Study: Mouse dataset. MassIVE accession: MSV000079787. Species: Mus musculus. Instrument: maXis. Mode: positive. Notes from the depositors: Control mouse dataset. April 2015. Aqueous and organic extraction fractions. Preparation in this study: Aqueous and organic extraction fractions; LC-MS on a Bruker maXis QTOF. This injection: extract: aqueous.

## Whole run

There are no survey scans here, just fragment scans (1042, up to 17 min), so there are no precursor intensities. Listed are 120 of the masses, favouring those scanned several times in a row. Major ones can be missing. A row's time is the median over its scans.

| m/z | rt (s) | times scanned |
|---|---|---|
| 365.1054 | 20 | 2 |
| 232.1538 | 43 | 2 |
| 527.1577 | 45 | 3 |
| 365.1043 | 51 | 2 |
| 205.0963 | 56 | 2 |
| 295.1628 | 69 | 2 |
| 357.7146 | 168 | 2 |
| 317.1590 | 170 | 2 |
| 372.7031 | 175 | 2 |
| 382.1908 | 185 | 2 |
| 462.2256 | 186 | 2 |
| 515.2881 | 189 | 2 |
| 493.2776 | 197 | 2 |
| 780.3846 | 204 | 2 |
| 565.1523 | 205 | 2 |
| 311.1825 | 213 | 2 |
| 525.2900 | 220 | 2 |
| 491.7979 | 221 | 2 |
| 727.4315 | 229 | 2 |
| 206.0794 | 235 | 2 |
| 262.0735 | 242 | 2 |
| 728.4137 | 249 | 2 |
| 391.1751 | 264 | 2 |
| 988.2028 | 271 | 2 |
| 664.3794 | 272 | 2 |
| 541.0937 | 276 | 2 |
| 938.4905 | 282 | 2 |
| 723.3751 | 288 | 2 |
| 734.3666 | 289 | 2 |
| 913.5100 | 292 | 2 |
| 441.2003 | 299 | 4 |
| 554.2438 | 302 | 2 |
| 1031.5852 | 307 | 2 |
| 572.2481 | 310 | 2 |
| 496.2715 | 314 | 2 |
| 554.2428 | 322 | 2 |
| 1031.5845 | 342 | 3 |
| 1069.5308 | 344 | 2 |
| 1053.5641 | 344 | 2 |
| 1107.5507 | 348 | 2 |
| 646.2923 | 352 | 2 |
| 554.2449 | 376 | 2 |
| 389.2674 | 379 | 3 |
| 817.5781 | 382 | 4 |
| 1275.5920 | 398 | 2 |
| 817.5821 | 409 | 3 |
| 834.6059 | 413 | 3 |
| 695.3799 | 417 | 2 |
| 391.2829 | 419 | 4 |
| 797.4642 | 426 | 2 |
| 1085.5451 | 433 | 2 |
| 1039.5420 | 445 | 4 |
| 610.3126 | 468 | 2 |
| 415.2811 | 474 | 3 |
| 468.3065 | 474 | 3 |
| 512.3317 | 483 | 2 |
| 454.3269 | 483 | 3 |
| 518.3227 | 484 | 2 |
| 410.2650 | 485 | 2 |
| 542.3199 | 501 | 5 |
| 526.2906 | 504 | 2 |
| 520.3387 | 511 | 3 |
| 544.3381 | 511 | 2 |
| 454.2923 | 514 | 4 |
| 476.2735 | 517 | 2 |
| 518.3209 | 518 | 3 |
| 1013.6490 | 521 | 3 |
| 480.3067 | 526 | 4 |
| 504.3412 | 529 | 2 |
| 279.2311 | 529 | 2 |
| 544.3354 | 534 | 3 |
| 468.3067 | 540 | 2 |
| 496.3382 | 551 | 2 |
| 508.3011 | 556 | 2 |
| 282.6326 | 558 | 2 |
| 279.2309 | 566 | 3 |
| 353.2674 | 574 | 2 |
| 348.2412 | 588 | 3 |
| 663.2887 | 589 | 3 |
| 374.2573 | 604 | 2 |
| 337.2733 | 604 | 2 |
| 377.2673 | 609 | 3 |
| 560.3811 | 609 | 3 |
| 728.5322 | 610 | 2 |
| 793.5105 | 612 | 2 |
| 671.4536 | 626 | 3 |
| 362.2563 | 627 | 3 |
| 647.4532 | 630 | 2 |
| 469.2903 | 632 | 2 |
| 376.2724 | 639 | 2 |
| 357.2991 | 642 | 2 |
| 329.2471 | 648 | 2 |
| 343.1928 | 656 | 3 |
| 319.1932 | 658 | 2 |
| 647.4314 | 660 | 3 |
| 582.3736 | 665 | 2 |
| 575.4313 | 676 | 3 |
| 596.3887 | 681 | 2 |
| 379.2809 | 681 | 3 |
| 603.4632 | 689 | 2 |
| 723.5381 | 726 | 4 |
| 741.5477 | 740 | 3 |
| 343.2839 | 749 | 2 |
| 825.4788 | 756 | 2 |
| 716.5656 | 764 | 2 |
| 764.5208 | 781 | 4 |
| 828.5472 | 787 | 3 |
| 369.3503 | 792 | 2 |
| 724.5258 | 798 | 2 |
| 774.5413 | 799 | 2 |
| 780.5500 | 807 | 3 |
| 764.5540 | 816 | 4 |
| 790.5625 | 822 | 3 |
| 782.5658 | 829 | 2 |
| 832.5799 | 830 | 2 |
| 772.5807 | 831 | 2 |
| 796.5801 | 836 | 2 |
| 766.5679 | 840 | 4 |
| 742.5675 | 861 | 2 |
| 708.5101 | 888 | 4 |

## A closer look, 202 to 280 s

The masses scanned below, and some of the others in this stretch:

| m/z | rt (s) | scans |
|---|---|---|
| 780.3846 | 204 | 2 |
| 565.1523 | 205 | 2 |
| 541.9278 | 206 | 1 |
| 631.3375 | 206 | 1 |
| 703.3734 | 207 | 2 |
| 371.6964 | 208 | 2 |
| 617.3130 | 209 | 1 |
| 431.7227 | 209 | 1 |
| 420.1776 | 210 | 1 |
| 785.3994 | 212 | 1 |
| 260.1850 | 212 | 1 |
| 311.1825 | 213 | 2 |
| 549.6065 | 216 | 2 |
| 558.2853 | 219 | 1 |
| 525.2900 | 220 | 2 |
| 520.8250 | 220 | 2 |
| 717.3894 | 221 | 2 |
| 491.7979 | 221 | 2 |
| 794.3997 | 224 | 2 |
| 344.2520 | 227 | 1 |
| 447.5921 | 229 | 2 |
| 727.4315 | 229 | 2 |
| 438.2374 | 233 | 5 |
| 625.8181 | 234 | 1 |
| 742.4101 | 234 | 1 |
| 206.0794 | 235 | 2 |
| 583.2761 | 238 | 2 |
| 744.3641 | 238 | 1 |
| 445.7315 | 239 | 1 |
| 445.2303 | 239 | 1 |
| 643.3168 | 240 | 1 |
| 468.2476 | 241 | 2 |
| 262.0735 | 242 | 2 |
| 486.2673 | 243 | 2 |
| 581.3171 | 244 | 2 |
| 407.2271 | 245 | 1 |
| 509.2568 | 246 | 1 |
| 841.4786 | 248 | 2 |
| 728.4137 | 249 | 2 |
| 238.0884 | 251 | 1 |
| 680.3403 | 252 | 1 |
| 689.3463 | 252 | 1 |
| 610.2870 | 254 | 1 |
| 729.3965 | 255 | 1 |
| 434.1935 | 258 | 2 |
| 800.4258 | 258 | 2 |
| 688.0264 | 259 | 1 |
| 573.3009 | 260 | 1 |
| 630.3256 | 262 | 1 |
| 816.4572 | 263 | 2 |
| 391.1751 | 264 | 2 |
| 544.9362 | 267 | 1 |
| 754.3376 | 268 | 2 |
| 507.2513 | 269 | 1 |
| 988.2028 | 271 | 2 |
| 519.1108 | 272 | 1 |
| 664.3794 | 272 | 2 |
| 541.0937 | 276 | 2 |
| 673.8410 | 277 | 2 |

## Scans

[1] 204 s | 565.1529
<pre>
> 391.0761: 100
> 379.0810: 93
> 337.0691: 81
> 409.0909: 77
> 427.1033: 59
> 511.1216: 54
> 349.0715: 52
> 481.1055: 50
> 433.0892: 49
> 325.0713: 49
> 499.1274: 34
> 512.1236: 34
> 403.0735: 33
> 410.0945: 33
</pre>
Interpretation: Composition C26H29O14+; not identified further. Some main peaks are unassigned, so the spectrum may be mixed.

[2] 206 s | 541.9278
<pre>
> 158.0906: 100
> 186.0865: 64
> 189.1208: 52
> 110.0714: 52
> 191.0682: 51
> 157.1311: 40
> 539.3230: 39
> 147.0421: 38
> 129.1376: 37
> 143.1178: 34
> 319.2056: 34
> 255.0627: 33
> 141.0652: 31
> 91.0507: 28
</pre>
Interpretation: Small ions: 141.0652 C6H9N2O2+, 129.1376 C7H17N2+.

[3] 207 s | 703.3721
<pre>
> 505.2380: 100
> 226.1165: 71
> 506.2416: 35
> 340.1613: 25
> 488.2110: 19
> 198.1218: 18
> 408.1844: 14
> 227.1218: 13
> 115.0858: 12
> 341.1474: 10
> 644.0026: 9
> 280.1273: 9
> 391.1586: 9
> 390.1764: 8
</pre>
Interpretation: Ion C33H51N8O9+, likely [M+H]+ of C33H50N8O9; structure open. Class: Carboxylic acids and derivatives.
Peak formulas, by exact mass:
  280.1273 C13H18N3O4+
  115.0858 C5H11N2O+
Structure candidates for C33H50N8O9 [M+H]+, most likely first:
  CC(C)C(N)C(=O)NC(C(=O)N1CCCC1C(=O)NC(CCC(N)=O)C(=O)NC(CC(N)=O)C(=O)NC(Cc1ccccc1)C(=O)O)C(C)C (in silico), p=0.21
  none of these, p=0.79

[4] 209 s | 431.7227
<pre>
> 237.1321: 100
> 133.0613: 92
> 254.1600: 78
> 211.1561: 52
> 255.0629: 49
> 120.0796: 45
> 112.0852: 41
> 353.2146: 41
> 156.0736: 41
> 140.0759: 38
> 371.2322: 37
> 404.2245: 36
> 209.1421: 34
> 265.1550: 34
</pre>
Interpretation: Unknown.

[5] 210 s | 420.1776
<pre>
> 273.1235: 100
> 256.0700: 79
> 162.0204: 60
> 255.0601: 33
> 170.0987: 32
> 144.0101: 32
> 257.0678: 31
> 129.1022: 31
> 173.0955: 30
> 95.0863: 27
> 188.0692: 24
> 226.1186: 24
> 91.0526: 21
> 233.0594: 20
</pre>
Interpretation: Small ions: 95.0863 C7H11+.

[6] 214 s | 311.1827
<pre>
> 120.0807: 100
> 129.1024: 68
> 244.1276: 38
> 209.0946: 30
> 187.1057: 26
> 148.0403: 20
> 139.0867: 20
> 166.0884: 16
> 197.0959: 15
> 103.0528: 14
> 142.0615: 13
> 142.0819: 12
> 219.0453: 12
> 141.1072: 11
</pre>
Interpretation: Small ions: 139.0867 C7H11N2O+, 129.1024 C6H13N2O+, 120.0807 C8H10N+. Commonly read as 120.0807 (phenylalanine immonium), though other structures fit.

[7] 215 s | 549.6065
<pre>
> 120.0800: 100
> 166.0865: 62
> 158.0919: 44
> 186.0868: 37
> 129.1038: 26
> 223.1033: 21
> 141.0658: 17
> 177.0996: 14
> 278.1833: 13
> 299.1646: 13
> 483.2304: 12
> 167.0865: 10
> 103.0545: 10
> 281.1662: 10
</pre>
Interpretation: Small ions: 120.0800 C8H10N+, 103.0545 C8H7+. Commonly read as 120.0800 (phenylalanine immonium), though other structures fit.

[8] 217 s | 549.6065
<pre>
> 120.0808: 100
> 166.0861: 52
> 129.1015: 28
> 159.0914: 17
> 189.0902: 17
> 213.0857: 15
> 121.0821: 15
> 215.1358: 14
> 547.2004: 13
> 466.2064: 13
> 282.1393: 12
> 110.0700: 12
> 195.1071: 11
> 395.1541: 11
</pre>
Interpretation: Small ions: 120.0808 C8H10N+. Commonly read as 120.0808 (phenylalanine immonium), though other structures fit.

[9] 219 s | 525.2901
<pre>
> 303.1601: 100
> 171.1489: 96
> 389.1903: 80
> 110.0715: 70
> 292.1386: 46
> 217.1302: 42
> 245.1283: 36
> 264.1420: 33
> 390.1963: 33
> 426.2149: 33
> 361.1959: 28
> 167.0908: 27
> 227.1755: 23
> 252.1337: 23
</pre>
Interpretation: Candidate ion formulas, none certain: C25H41N4O8+ 0.32.

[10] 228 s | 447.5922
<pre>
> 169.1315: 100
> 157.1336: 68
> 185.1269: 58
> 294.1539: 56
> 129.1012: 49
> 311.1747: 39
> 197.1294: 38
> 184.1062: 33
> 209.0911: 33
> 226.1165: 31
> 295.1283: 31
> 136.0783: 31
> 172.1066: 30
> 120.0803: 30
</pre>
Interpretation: Small ions: 157.1336 C8H17N2O+, 120.0803 C8H10N+. Commonly read as 120.0803 (phenylalanine immonium), though other structures fit.

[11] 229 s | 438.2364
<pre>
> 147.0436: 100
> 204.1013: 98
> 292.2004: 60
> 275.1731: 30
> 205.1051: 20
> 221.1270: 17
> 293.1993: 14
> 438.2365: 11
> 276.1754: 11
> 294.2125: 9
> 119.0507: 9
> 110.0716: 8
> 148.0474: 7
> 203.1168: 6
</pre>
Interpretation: [M+H]+ of C25H31N3O4. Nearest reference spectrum Dicoumaroyl Spermidine, O=C(C=Cc1ccc(O)cc1)NCCCCNCCCNC(=O)C=Cc1ccc(O)cc1; the fit is partial, so an isomer is as likely.
Peak formulas, by exact mass:
  438.2365 C25H32N3O4+ precursor
  293.1993 C20H25N2+
  292.2004 C16H26N3O2+
  275.1731 C16H23N2O2+
  221.1270 C12H17N2O2+
  204.1013 C12H14NO2+
  203.1168 C12H15N2O+
  147.0436 C9H7O2+

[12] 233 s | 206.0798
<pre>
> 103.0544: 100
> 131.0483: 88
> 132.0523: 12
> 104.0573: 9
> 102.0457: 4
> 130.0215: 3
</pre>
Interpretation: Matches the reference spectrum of N-Cinnamoylglycine. Formula C11H11NO3, ion [M+H]+, structure O=C(O)CN=C(O)C=Cc1ccccc1. A positional isomer or stereoisomer could give the same spectrum.
Peak formulas, by exact mass:
  131.0483 C9H7O+ (loss of C2H5NO2)
  103.0544 C8H7+ from *C=Cc1ccccc1

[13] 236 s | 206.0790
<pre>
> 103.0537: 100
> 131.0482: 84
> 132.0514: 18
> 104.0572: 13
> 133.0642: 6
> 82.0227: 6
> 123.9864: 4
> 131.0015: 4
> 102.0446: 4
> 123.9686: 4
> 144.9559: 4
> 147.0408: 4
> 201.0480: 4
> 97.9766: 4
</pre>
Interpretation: Best ion formula, uncertain: C11H12NO3+. The call may need more than this one scan.
Peak formulas, by exact mass:
  133.0642 C9H9O+ (loss of C2H3NO2)
  131.0482 C9H7O+ (loss of C2H5NO2)
  103.0537 C8H7+

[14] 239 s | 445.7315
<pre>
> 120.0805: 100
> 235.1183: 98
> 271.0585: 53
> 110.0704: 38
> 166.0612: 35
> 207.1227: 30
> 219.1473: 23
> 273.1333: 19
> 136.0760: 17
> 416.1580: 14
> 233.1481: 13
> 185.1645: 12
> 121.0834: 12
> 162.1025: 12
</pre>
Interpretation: Small ions: 136.0760 C8H10NO+, 120.0805 C8H10N+, 110.0704 C5H8N3+. Commonly read as 136.0760 (tyrosine immonium), 120.0805 (phenylalanine immonium), 110.0704 (histidine immonium), though other structures fit.

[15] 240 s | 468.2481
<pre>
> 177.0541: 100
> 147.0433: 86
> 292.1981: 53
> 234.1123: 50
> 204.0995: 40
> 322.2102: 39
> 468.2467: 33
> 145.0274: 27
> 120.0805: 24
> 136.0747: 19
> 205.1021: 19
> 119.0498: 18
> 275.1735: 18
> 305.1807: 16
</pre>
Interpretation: [M+H]+ of C26H33N3O5; a weak lead is COc1cc(C=CC(=O)NCCCCNCCCNC(=O)C=Cc2ccc(O)cc2)ccc1O or something close to it.
Peak formulas, by exact mass:
  468.2467 C26H34N3O5+ precursor
  322.2102 C17H28N3O3+
  275.1735 C16H23N2O2+
  234.1123 C13H16NO3+
  177.0541 C10H9O3+
  147.0433 C9H7O2+
  145.0274 C9H5O2+
  136.0747 C8H10NO+
  120.0805 C8H10N+
  119.0498 C8H7O+
Structure candidates for C26H33N3O5 [M+H]+, most likely first:
  COc1cc(C=CC(=O)NCCCCNCCCNC(=O)C=Cc2ccc(O)cc2)ccc1O, p=0.06
  COc1cc(C=CC(=O)NCCCNCCCCNC(=O)C=Cc2ccc(O)cc2)ccc1O, p=0.05
  COc1cc(C=CC(=O)N(CCCCN)CCCNC(=O)C=Cc2ccc(O)cc2)ccc1O, p=0.04
  COc1cc(C=CC(=O)N(CCCN)CCCCNC(=O)C=Cc2ccc(O)cc2)ccc1O, p=0.04
  COc1cc(C=CC(=O)NCCCN(CCCCN)C(=O)C=Cc2ccc(O)cc2)ccc1O, p=0.03
  none of these, p=0.78

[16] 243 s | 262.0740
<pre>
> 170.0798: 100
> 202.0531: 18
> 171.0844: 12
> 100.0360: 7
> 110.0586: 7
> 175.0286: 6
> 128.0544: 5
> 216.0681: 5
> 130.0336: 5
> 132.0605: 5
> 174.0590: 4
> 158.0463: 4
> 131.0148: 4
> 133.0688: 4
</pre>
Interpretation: Candidate ion formulas, none certain: C10H16NO5S+ 0.49. Precursor loses C2H4O2 to 202.0531.

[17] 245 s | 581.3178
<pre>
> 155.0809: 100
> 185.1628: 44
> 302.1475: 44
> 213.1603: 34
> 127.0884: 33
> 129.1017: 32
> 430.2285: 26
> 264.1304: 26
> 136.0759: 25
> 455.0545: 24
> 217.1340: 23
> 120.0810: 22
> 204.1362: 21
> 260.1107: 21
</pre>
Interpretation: Small ions: 136.0759 C8H10NO+, 120.0810 C8H10N+. Commonly read as 136.0759 (tyrosine immonium), 120.0810 (phenylalanine immonium), though other structures fit.

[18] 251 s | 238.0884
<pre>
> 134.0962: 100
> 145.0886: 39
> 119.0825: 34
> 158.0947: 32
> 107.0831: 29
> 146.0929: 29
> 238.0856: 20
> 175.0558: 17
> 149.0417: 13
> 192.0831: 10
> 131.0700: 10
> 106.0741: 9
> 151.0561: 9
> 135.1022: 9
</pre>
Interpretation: Ion C12H16NO2S+, likely [M+H]+ of C12H15NO2S; structure open. Class: Carboxylic acids and derivatives.
Peak formulas, by exact mass:
  192.0831 C11H14NS+ (loss of CH2O2)
  175.0558 C11H11S+ (loss of CH5NO2)
  151.0561 C9H11S+ (loss of C3H5NO2)
  149.0417 C9H9S+ (loss of C3H7NO2)
  145.0886 C10H11N+•
  134.0962 C9H12N+
Structure candidates for C12H15NO2S [M+H]+, most likely first:
  2-(3,4-dimethylphenyl)-1,3-thiazolidine-4-carboxylic acid, Cc1ccc(C2NC(C(=O)O)CS2)cc1C, p=0.15
  2-(3,5-dimethylphenyl)-1,3-thiazolidine-4-carboxylic acid, Cc1cc(C)cc(C2NC(C(=O)O)CS2)c1, p=0.15
  none of these, p=0.70

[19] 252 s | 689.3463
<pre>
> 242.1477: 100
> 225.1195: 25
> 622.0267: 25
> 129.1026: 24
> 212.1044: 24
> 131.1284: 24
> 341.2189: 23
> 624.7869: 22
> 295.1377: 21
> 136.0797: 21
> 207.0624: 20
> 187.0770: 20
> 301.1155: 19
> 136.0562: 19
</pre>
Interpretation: Small ions: 131.1284 C5H15N4+, 129.1026 C6H13N2O+.

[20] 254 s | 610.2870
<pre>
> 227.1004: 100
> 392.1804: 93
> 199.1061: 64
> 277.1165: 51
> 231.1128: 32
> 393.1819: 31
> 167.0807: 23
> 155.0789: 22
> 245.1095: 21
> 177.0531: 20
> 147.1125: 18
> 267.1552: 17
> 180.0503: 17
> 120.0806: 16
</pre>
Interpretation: Ion C31H40N5O8+, likely [M+H]+ of C31H39N5O8; structure open. Class: Polypeptides. This scan alone may not settle the call.
Peak formulas, by exact mass:
  392.1804 C19H26N3O6+
  277.1165 C14H17N2O4+
  267.1552 C10H23N2O6+
  245.1095 C5H17N4O7+
  231.1128 C13H15N2O2+
  199.1061 C9H15N2O3+
  177.0531 C10H9O3+
  167.0807 C8H11N2O2+
  155.0789 C5H9N5O+•
  147.1125 C6H15N2O2+
  120.0806 C8H10N+
Structure candidates for C31H39N5O8 [M+H]+, most likely first:
  CC(NC(=O)C(N)Cc1ccccc1)C(=O)N1CCCC1C(=O)NC(CCC(=O)O)C(=O)NC(Cc1ccccc1)C(=O)O (in silico), p=0.15
  none of these, p=0.85

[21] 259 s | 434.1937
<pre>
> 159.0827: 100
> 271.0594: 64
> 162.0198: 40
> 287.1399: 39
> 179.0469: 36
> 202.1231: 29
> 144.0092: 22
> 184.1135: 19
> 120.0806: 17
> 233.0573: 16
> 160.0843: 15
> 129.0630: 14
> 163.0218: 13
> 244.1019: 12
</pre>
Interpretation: Small ions: 120.0806 C8H10N+. Commonly read as 120.0806 (phenylalanine immonium), though other structures fit.

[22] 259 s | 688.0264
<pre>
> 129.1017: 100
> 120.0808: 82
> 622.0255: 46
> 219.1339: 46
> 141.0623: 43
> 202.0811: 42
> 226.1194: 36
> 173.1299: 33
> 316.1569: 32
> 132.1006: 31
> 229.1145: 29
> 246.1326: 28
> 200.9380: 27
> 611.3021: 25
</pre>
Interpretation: Small ions: 120.0808 C8H10N+. Commonly read as 120.0808 (phenylalanine immonium), though other structures fit.

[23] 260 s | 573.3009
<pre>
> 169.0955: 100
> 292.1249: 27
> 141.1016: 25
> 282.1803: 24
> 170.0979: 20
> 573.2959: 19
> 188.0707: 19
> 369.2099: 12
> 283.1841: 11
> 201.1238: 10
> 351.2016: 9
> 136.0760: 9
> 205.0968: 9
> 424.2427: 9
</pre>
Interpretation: Best ion formula, uncertain: C28H41N6O7+.
Peak formulas, by exact mass:
  573.2959 C28H41N6O7+ precursor
  424.2427 C21H34N3O6+
  351.2016 C17H27N4O4+
  292.1249 C9H18N5O6+
  282.1803 C14H24N3O3+
  205.0968 C11H13N2O2+
  201.1238 C9H17N2O3+
  188.0707 C11H10NO2+
  141.1016 C7H13N2O+
  136.0760 C8H10NO+

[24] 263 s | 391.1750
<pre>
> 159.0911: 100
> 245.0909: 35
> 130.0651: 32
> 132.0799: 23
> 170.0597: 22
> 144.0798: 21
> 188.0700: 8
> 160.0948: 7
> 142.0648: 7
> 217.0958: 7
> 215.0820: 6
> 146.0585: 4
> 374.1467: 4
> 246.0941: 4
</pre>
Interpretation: Putatively H-trp-trp-oh (C22H22N4O3, [M+H]+): NC(Cc1c[nH]c2ccccc12)C(=O)NC(Cc1c[nH]c2ccccc12)C(=O)O. Compound class: Organic acids and derivatives > Carboxylic acids and derivatives.
Peak formulas, by exact mass:
  374.1467 C22H20N3O3+ (loss of NH3)
  245.0909 C13H13N2O3+
  217.0958 C12H13N2O2+
  215.0820 C12H11N2O2+
  188.0700 C11H10NO2+ from *C(Cc1c[nH]c2ccccc12)C(=O)O
  170.0597 C11H8NO+
  159.0911 C10H11N2+ tryptophan immonium
  144.0798 C10H10N+
  142.0648 C10H8N+
  132.0799 C9H10N+ from *Cc1c[nH]c2ccccc12
  130.0651 C9H8N+ indolylmethyl (quinolinium)

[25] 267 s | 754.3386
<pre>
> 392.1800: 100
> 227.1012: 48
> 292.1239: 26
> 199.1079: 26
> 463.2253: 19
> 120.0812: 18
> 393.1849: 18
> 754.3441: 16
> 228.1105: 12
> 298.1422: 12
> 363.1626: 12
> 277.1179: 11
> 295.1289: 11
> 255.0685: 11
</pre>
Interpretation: Small ions: 120.0812 C8H10N+. Commonly read as 120.0812 (phenylalanine immonium), though other structures fit.

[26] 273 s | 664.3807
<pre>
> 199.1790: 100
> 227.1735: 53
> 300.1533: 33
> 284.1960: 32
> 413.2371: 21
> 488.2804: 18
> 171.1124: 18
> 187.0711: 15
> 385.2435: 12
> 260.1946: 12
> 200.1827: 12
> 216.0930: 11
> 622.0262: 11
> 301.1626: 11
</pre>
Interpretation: Unknown.

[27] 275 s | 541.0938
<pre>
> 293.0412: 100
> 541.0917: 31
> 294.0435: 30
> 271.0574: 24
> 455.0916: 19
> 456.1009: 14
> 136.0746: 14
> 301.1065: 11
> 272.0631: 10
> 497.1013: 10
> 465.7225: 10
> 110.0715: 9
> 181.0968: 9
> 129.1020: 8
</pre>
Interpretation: Ion C24H22NaO13+, likely [M+Na]+ of C24H22O13; structure open.
Peak formulas, by exact mass:
  541.0917 C24H22NaO13+ precursor
  497.1013 C23H22NaO11+ (loss of CO2)
  455.0916 C21H20NaO10+ (loss of C3H2O3)
  301.1065 C17H17O5+
  293.0412 C15H10NaO5+
Structure candidates for C24H22O13 [M+Na]+, most likely first:
  O=C(O)CC(=O)OCC1OC(Oc2cc(O)c3c(=O)cc(-c4ccc(O)cc4)oc3c2)C(O)C(O)C1O, p=0.10
  O=C(O)CC(=O)OCC1OC(Oc2cc(O)c3c(=O)c(-c4ccccc4O)coc3c2)C(O)C(O)C1O, p=0.05
  Malonylgenistin, O=C(O)CC(=O)OCC1OC(Oc2cc(O)c3c(=O)c(-c4ccc(O)cc4)coc3c2)C(O)C(O)C1O, p=0.04
  none of these, p=0.81

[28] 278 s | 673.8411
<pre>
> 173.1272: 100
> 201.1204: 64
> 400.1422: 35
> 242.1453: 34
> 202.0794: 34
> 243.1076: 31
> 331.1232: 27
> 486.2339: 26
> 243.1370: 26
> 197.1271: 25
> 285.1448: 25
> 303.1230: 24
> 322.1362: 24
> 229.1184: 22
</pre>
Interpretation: Not annotated.

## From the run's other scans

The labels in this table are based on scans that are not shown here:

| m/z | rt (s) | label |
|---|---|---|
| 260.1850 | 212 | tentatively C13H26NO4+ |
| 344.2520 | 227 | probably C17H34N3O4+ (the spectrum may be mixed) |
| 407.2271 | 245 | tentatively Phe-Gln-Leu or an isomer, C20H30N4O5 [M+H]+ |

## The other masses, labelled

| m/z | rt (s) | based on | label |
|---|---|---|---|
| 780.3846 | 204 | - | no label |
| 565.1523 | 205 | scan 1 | probably C26H29O14+ (the spectrum may be mixed) |
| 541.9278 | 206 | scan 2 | no label |
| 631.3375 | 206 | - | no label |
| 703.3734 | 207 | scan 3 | probably C33H50N8O9 [M+H]+ |
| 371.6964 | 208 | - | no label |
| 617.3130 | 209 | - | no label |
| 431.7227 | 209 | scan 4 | no label |
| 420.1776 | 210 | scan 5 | no label |
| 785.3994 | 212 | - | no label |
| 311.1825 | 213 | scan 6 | no label |
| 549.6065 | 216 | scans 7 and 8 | no label |
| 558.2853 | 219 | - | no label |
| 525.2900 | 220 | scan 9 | no label |
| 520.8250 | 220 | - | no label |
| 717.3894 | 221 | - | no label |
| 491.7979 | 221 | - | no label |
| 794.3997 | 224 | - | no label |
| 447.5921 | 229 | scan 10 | no label |
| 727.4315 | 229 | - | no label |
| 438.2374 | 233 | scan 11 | tentatively Dicoumaroyl Spermidine or an isomer, C25H31N3O4 [M+H]+ |
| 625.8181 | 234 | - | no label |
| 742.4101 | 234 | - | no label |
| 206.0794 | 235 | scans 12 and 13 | putatively N-Cinnamoylglycine, C11H11NO3 [M+H]+ |
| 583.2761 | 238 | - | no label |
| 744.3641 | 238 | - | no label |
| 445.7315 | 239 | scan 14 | no label |
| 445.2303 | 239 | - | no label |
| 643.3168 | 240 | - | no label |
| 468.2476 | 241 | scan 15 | tentatively COc1cc(C=CC(=O)NCCCCNCCCNC(=O)C=Cc2ccc(O)cc2)ccc1O or an isomer, C26H33N3O5 [M+H]+ |
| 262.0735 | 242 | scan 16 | no label |
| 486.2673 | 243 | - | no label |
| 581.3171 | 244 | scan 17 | no label |
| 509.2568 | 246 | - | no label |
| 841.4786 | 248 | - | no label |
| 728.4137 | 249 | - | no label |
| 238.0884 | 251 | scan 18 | probably C12H15NO2S [M+H]+ |
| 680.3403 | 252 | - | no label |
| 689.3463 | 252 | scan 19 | no label |
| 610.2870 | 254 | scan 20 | probably C31H39N5O8 [M+H]+ |
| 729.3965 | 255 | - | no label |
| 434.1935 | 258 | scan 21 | no label |
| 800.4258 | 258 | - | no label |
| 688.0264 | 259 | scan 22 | no label |
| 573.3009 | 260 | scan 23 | tentatively C28H41N6O7+ |
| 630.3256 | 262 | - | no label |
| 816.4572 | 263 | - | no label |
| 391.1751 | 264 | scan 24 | putatively H-trp-trp-oh, C22H22N4O3 [M+H]+ |
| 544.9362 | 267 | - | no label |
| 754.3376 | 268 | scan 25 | no label |
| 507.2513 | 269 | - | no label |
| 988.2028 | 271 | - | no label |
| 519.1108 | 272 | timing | probably [M+H]+ of the molecule that gives 541.0937 (C24H22O13) |
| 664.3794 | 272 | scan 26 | no label |
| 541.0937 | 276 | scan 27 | probably C24H22O13 [M+Na]+ |
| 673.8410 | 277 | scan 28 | no label |

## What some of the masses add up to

- At 276 s, 2 masses probably come from one molecule, C24H22O13: 541.0937 [M+Na]+ and 519.1108 [M+H]+.